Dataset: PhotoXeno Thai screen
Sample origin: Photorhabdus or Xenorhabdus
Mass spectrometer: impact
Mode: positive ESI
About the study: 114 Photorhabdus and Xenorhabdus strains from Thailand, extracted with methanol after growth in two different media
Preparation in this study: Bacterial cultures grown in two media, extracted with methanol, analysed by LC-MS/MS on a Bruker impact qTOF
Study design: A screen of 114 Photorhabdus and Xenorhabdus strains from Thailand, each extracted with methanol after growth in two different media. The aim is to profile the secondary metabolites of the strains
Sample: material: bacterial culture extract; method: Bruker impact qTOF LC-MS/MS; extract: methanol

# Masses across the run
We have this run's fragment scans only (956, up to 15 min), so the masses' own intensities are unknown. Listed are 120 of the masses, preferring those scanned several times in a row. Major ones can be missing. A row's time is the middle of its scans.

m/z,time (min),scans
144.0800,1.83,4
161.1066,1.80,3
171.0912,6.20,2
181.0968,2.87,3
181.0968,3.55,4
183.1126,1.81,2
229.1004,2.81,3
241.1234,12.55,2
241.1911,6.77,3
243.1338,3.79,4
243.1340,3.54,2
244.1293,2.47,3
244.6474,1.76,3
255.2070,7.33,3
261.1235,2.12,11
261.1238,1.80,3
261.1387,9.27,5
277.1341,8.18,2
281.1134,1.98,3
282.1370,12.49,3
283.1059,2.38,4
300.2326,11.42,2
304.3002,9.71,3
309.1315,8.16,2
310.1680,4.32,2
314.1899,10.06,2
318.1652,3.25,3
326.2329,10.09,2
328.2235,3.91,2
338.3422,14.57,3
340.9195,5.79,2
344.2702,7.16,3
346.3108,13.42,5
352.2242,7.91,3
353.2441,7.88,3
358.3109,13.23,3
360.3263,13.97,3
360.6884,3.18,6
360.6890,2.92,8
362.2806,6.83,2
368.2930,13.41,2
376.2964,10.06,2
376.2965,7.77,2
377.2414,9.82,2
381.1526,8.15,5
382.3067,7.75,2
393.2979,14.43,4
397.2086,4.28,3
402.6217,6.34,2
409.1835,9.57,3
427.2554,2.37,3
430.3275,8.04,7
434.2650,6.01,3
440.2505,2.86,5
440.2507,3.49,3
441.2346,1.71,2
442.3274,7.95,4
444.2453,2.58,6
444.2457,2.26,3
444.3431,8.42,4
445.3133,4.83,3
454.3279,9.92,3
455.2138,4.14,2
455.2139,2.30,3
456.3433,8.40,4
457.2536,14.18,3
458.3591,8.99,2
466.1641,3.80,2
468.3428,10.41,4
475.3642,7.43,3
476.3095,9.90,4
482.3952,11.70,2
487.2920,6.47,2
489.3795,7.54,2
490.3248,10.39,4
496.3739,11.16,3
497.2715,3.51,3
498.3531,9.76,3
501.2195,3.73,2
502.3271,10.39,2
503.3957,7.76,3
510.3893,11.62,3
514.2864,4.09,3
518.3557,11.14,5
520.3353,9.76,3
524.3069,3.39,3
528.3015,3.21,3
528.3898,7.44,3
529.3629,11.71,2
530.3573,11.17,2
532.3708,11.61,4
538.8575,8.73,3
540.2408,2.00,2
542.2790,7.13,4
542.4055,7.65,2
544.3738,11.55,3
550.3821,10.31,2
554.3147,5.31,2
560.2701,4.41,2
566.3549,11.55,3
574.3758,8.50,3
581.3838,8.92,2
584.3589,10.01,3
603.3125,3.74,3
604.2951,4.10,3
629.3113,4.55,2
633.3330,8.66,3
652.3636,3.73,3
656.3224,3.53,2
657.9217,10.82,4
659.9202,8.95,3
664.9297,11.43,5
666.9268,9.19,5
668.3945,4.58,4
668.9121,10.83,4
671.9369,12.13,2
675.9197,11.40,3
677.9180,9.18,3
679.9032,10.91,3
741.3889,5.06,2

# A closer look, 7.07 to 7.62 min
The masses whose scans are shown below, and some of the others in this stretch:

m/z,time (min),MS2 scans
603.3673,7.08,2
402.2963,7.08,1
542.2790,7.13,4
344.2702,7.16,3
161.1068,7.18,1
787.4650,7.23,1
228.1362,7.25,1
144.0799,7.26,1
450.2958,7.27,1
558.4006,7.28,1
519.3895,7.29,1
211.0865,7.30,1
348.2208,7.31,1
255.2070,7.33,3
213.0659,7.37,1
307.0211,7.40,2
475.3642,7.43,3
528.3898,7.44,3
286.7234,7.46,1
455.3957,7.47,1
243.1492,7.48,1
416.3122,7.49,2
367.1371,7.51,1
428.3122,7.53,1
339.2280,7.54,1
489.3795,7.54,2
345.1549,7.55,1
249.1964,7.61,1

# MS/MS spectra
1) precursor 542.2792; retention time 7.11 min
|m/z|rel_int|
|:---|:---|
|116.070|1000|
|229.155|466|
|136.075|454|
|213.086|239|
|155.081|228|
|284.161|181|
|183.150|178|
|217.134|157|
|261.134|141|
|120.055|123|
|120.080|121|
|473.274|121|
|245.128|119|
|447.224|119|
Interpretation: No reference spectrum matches. Tentative formulas, best first: C31H41KN3O3+ 0.46. By mass alone: 120.080 C8H10N+, 116.070 C5H10NO2+.

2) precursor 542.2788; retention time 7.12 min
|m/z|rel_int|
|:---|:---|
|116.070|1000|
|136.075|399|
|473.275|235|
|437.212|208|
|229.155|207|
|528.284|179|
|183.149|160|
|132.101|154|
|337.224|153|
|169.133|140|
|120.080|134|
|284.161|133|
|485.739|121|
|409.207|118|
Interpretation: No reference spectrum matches. Formula: undetermined. By mass alone: 120.080 C8H10N+, 116.070 C5H10NO2+.

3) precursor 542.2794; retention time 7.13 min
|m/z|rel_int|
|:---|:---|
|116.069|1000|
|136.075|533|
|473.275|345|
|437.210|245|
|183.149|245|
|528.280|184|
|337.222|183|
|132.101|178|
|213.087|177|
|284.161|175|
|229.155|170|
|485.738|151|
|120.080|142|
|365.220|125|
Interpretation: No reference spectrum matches. Formula: undetermined. By mass alone: 120.080 C8H10N+, 116.069 C5H10NO2+.

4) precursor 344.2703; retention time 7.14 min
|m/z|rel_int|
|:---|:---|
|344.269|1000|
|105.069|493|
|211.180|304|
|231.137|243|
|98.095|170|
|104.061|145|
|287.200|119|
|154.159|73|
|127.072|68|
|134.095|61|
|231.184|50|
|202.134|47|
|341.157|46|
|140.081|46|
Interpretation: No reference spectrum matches. Tentative formulas, best first: C21H34N3O+ 0.19. By mass alone: 154.159 C10H20N+, 134.095 C9H12N+, 105.069 C8H9+, 98.095 C6H12N+.

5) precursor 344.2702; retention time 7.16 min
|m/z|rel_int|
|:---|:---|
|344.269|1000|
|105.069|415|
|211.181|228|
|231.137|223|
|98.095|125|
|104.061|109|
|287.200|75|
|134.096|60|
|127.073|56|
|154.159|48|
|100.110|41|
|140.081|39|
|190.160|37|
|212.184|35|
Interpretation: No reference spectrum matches. Formula: undetermined. By mass alone: 154.159 C10H20N+, 134.096 C9H12N+, 105.069 C8H9+, 98.095 C6H12N+.

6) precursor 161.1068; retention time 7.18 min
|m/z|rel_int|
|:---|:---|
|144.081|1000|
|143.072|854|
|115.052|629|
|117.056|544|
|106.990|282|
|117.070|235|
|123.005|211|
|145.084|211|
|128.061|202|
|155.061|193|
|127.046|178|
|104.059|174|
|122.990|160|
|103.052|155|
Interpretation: The ion is C10H13N2+. Confidence 1.00. Class: Indoles and derivatives.
Possible structures for C10H12N2 [M+H]+ (probability): Tryptamine, NCCc1c[nH]c2ccccc12: 0.07; Anatabine, C1=CCC(c2cccnc2)NC1: 0.07; not listed: 0.86
Fragment ions: m/z 103.052 C8H7+ (loss of C2H6N2); m/z 115.052 C9H7+ (loss of CH6N2); m/z 117.056 C8H7N+•; m/z 117.070 C9H9+ (loss of CH4N2); m/z 128.061 C10H8+•; m/z 143.072 C10H9N+•; m/z 144.081 C10H10N+ (loss of NH3)

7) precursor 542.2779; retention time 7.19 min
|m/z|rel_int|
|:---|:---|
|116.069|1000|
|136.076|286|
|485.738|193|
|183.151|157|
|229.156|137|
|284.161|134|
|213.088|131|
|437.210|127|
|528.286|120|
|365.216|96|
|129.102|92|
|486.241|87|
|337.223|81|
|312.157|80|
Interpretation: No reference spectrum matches. Formula: undetermined. By mass alone: 136.076 C8H10NO+, 116.069 C5H10NO2+. Possible markers: 136.076 (tyrosine immonium).

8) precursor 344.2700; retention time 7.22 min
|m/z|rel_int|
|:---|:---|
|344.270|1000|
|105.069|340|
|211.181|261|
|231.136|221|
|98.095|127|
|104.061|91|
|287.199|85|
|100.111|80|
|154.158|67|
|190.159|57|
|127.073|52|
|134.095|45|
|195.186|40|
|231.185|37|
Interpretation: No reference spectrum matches. Tentative formulas, best first: C21H34N3O+ 0.36. By mass alone: 154.158 C10H20N+, 134.095 C9H12N+, 105.069 C8H9+, 100.111 C6H14N+, 98.095 C6H12N+.

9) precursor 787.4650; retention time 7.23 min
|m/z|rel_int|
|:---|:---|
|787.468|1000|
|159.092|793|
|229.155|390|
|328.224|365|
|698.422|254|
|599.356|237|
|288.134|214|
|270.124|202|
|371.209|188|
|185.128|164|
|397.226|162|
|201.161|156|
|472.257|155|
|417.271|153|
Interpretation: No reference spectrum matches. Formula: undetermined.

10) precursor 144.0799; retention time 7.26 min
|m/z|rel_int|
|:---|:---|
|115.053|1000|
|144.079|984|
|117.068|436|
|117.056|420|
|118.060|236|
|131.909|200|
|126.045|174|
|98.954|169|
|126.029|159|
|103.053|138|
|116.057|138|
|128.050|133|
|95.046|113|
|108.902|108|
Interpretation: Ion formula probably C10H10N+. The call may need more than this one scan. Confidence 0.69.
Fragment ions: m/z 103.053 C8H7+ (loss of C2H3N); m/z 115.053 C9H7+ (loss of CH3N); m/z 117.056 C8H7N+•; m/z 117.068 C9H9+ (loss of HCN); m/z 126.045 C10H6+•; m/z 144.079 C10H10N+ precursor

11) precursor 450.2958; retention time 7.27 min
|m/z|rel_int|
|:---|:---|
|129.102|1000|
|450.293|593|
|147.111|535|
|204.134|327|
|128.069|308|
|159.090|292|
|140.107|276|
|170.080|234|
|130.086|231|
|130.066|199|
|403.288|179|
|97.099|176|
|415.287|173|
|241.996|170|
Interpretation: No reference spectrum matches. Tentative formulas, best first: C24H40N3O5+ 0.10. By mass alone: 159.090 C10H11N2+, 147.111 C6H15N2O2+, 140.107 C8H14NO+. Possible markers: 159.090 (tryptophan immonium).

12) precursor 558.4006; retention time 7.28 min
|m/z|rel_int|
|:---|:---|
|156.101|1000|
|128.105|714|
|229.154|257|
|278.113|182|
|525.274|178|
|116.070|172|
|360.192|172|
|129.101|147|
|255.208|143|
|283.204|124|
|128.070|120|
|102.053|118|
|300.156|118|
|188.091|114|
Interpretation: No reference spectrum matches. Formula: undetermined. By mass alone: 116.070 C5H10NO2+.

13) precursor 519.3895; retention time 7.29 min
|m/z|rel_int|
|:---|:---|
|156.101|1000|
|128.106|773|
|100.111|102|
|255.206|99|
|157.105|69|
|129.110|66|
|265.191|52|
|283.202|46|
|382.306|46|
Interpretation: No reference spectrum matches. Tentative formulas, best first: C29H51N4O4+ 0.10. By mass alone: 156.101 C8H14NO2+, 100.111 C6H14N+.

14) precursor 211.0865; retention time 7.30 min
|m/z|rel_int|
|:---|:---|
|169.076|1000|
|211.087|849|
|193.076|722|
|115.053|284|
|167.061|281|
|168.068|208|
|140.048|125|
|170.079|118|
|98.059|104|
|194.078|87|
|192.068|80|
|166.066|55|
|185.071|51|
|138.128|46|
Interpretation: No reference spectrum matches. Formula: undetermined. Neutral losses: C2H2O to 169.076. By mass alone: 115.053 C9H7+.

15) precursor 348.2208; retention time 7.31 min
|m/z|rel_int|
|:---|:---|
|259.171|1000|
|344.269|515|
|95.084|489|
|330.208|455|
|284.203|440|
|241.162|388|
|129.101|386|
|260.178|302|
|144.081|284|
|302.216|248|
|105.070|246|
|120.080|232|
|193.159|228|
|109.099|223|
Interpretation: C17H34NO4S+; most likely C17H33NO4S as [M+H]+. No structure assigned. Confidence 0.84. Class: Carboxylic acids and derivatives. This scan alone may not settle the call.
Possible structures for C17H33NO4S [M+H]+ (probability): NC(CCSCCCCCCCCCCCCC(=O)O)C(=O)O (in silico): 0.16; not listed: 0.84
Fragment ions: m/z 95.084 C7H11+; m/z 105.070 C8H9+; m/z 120.080 C8H10N+; m/z 193.159 C13H21O+; m/z 241.162 C14H25OS+; m/z 259.171 C14H27O2S+ (loss of C3H7NO2); m/z 284.203 C16H30NOS+ (loss of CH2O2 + H2O); m/z 330.208 C17H32NO3S+ (loss of H2O)

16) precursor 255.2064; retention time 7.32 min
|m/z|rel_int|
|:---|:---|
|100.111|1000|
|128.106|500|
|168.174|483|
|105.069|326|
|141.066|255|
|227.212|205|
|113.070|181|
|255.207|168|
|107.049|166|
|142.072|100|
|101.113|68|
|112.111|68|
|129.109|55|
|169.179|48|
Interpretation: The ion is C14H27N2O2+. Confidence 0.94. Class: Carboxylic acids and derivatives.
Fragment ions: m/z 100.111 C6H14N+; m/z 105.069 C8H9+; m/z 107.049 C7H7O+; m/z 112.111 C7H14N+; m/z 113.070 C5H9N2O+; m/z 128.106 C7H14NO+; m/z 141.066 C6H9N2O2+; m/z 168.174 C11H22N+ (loss of C3H5NO2); m/z 227.212 C13H27N2O+ (loss of CO); m/z 255.207 C14H27N2O2+ precursor

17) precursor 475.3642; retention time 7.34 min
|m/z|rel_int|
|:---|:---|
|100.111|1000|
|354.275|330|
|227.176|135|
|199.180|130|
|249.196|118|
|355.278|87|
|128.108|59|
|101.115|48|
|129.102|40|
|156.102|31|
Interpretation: C27H47N4O3+; most likely C27H46N4O3 as [M+H]+. No structure assigned. Confidence 0.89. Class: Carboxylic acids and derivatives. This scan alone may not settle the call.
Fragment ions: m/z 100.111 C6H14N+; m/z 199.180 C11H23N2O+; m/z 249.196 C15H25N2O+

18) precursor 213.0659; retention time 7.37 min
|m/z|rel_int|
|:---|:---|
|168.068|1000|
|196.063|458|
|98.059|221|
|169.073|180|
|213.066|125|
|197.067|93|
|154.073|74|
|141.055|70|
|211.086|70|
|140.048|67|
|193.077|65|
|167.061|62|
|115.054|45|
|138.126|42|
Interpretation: Ion formula probably C12H9N2O2+. The call may need more than this one scan.

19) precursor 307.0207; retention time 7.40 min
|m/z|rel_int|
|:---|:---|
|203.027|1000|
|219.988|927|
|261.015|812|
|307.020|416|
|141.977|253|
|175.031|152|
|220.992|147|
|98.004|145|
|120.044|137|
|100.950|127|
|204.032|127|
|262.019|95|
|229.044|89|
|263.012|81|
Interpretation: Tentatively O=C(O)C1CSC(c2csc(-c3ccccc3O)n2)=N1 (C13H10N2O3S2, [M+H]+). Confidence 0.70. Class: Carboxylic acids and derivatives.
Possible structures for C13H10N2O3S2 [M+H]+ (probability): O=C(O)C1CSC(c2csc(-c3ccccc3O)n2)=N1: 0.70; not listed: 0.30
Fragment ions: m/z 98.004 C4H4NS+; m/z 100.950 C3HS2+; m/z 120.044 C7H6NO+; m/z 141.977 C5H4NS2+; m/z 175.031 C9H7N2S+; m/z 203.027 C10H7N2OS+; m/z 219.988 C10H6NOS2+ (loss of C3H5NO2); m/z 261.015 C12H9N2OS2+ (loss of CH2O2); m/z 307.020 C13H11N2O3S2+ precursor

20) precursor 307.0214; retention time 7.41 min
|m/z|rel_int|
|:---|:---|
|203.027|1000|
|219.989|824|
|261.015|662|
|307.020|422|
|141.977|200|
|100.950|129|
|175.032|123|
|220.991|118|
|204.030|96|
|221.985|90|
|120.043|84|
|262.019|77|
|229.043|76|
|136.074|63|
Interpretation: Tentatively O=C(O)C1CSC(c2csc(-c3ccccc3O)n2)=N1 (C13H10N2O3S2, [M+H]+).

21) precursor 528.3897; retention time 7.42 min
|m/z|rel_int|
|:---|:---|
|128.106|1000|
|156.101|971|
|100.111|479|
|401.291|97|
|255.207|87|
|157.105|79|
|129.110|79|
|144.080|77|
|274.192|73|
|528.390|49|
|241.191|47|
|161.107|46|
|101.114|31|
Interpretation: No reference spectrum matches. Formula: undetermined. By mass alone: 156.101 C8H14NO2+, 144.080 C10H10N+, 100.111 C6H14N+.

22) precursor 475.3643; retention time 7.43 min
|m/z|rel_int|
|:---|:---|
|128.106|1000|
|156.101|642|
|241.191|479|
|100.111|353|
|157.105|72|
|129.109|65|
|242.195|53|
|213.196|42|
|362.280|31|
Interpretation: Tentatively CNC(C(=O)N(C)C(C(=O)N(C)C(CC(C)C)C(=O)NCCc1ccccc1)C(C)C)C(C)C or a related isomer (C27H46N4O3, [M+H]+). Confidence 0.51. Class: Carboxylic acids and derivatives.
Fragment ions: m/z 100.111 C6H14N+; m/z 128.106 C7H14NO+; m/z 156.101 C8H14NO2+; m/z 241.191 C13H25N2O2+

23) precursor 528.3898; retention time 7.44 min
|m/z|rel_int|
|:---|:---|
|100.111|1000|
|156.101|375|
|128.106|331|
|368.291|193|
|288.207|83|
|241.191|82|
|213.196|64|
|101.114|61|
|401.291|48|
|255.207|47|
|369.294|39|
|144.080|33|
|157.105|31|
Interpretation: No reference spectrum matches. Formula: undetermined. By mass alone: 156.101 C8H14NO2+, 100.111 C6H14N+.

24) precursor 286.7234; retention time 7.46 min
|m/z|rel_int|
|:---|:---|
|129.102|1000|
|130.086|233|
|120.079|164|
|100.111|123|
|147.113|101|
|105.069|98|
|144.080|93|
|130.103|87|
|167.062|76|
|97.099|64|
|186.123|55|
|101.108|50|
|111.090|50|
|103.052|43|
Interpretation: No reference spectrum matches. Formula: undetermined.

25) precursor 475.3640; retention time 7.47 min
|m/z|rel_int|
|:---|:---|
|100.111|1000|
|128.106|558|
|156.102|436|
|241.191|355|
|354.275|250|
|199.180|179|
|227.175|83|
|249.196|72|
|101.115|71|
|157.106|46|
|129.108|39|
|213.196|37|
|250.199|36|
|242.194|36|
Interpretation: Tentatively CNC(C(=O)N(C)C(C(=O)N(C)C(CC(C)C)C(=O)NCCc1ccccc1)C(C)C)C(C)C or a related isomer (C27H46N4O3, [M+H]+). Confidence 0.51. Class: Carboxylic acids and derivatives.
Fragment ions: m/z 100.111 C6H14N+; m/z 128.106 C7H14NO+; m/z 156.102 C8H14NO2+; m/z 199.180 C11H23N2O+; m/z 227.175 C12H23N2O2+; m/z 241.191 C13H25N2O2+; m/z 249.196 C15H25N2O+

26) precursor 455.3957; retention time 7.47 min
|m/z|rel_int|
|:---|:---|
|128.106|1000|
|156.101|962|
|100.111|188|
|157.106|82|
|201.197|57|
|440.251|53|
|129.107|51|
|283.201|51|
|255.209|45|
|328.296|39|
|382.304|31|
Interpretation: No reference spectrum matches. Tentative formulas, best first: C25H51N4O3+ 0.36. By mass alone: 156.101 C8H14NO2+, 100.111 C6H14N+.

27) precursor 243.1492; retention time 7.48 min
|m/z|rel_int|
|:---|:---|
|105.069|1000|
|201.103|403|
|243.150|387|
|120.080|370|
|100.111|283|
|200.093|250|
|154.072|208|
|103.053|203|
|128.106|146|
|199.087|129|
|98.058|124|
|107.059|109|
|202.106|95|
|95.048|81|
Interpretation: C15H19N2O+; most likely C15H18N2O as [M+H]+. No structure assigned. Confidence 0.80.
Fragment ions: m/z 95.048 C6H7O+; m/z 98.058 C5H8NO+; m/z 100.111 C6H14N+; m/z 103.053 C8H7+; m/z 105.069 C8H9+; m/z 107.059 C6H7N2+; m/z 120.080 C8H10N+; m/z 128.106 C7H14NO+; m/z 200.093 C12H12N2O+•; m/z 243.150 C15H19N2O+ precursor

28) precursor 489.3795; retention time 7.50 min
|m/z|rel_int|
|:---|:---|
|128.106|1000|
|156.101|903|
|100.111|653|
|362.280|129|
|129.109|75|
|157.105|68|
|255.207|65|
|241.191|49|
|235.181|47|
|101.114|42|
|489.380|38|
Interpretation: C28H49N4O3+; most likely C28H48N4O3 as [M+H]+. No structure assigned. Confidence 0.95. Class: Carboxylic acids and derivatives.
Possible structures for C28H48N4O3 [M+H]+ (probability): CC(C)CC(N)C(=O)N(C)C(CC(C)C)C(=O)N(C)C(CC(C)C)C(=O)NCCc1ccccc1: 0.06; CNC(CC(C)C)C(=O)N(C)C(CC(C)C)C(=O)N(C)C(C(=O)NCCc1ccccc1)C(C)C (in silico): 0.04; not listed: 0.90
Fragment ions: m/z 100.111 C6H14N+; m/z 128.106 C7H14NO+; m/z 156.101 C8H14NO2+; m/z 235.181 C14H23N2O+; m/z 241.191 C13H25N2O2+; m/z 255.207 C14H27N2O2+; m/z 489.380 C28H49N4O3+ precursor

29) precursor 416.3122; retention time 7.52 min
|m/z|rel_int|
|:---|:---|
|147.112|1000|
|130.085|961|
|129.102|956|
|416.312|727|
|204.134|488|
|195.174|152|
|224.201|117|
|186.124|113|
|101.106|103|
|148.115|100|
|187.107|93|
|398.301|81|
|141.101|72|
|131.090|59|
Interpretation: C21H42N3O5+; most likely C21H41N3O5 as [M+H]+. No structure assigned. Confidence 1.00.
Possible structures for C21H41N3O5 [M+H]+ (probability): CCCCCCCCCCC(O)CC(=O)NCC(=O)NC(CCCCN)C(=O)O (in silico): 0.20; not listed: 0.80
Fragment ions: m/z 101.106 C5H13N2+; m/z 130.085 C6H12NO2+; m/z 141.101 C7H13N2O+; m/z 147.112 C6H15N2O2+; m/z 187.107 C8H15N2O3+; m/z 195.174 C13H23O+; m/z 224.201 C14H26NO+; m/z 398.301 C21H40N3O4+ (loss of H2O); m/z 416.312 C21H42N3O5+ precursor

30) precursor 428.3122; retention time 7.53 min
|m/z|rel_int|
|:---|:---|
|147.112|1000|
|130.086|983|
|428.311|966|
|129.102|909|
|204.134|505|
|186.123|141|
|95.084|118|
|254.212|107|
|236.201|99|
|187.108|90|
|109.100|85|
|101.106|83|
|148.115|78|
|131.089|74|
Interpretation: Ion formula probably C22H42N3O5+. Confidence 0.51.
Possible structures for C22H41N3O5 [M+H]+ (probability): CCCCC=CCCCCCC(O)CC(=O)NCC(=O)NC(CCCCN)C(=O)O (in silico): 0.18; not listed: 0.82
Fragment ions: m/z 95.084 C7H11+; m/z 101.106 C5H13N2+; m/z 109.100 C8H13+; m/z 130.086 C6H12NO2+; m/z 147.112 C6H15N2O2+; m/z 186.123 C8H16N3O2+; m/z 236.201 C15H26NO+; m/z 428.311 C22H42N3O5+ precursor

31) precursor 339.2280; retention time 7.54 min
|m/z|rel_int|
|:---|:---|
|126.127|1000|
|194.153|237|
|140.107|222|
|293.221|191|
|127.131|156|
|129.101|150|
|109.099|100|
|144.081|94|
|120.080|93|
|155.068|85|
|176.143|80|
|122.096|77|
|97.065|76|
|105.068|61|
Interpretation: C18H31N2O4+; most likely C18H30N2O4 as [M+H]+. No structure assigned. Confidence 0.77.
Fragment ions: m/z 97.065 C6H9O+; m/z 120.080 C8H10N+; m/z 122.096 C8H12N+; m/z 126.127 C8H16N+; m/z 140.107 C8H14NO+; m/z 144.081 C10H10N+; m/z 176.143 C12H18N+; m/z 194.153 C12H20NO+; m/z 293.221 C17H29N2O2+ (loss of CH2O2)

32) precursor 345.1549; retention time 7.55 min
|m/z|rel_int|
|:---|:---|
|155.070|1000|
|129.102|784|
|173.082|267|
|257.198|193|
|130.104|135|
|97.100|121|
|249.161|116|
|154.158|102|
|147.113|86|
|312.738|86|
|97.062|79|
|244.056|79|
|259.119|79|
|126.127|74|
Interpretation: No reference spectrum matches. Formula: undetermined. By mass alone: 155.070 C8H11O3+, 154.158 C10H20N+, 126.127 C8H16N+, 97.100 C7H13+.

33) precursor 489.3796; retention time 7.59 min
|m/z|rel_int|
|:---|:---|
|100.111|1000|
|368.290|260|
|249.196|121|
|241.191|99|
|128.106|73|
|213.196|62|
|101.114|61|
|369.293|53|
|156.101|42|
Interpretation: C28H49N4O3+; most likely C28H48N4O3 as [M+H]+. No structure assigned. Confidence 0.89. Class: Carboxylic acids and derivatives. This scan alone may not settle the call.
Fragment ions: m/z 100.111 C6H14N+; m/z 128.106 C7H14NO+; m/z 156.101 C8H14NO2+; m/z 213.196 C12H25N2O+; m/z 241.191 C13H25N2O2+; m/z 249.196 C15H25N2O+

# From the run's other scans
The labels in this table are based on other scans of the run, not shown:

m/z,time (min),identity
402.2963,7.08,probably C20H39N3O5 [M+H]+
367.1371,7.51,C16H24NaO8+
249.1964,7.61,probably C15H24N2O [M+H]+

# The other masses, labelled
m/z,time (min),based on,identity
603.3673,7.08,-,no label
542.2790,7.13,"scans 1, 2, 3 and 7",no label
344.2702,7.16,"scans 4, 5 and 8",no label
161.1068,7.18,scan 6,C10H13N2+
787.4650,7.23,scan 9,no label
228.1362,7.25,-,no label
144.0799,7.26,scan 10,tentatively C10H10N+
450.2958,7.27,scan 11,no label
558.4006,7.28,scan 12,no label
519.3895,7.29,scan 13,no label
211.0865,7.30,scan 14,no label
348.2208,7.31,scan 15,probably C17H33NO4S [M+H]+
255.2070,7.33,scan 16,C14H27N2O2+
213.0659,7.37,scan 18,tentatively C12H9N2O2+
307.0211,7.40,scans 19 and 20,"tentatively O=C(O)C1CSC(c2csc(-c3ccccc3O)n2)=N1, C13H10N2O3S2 [M+H]+"
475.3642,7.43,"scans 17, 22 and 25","tentatively CNC(C(=O)N(C)C(C(=O)N(C)C(CC(C)C)C(=O)NCCc1ccccc1)C(C)C)C(C)C or an isomer, C27H46N4O3 [M+H]+"
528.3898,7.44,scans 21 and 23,no label
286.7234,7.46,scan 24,no label
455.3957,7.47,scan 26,no label
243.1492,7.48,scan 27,probably C15H18N2O [M+H]+
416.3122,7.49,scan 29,probably C21H41N3O5 [M+H]+
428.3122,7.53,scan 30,tentatively C22H42N3O5+
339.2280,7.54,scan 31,probably C18H30N2O4 [M+H]+
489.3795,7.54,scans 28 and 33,probably C28H48N4O3 [M+H]+
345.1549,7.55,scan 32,no label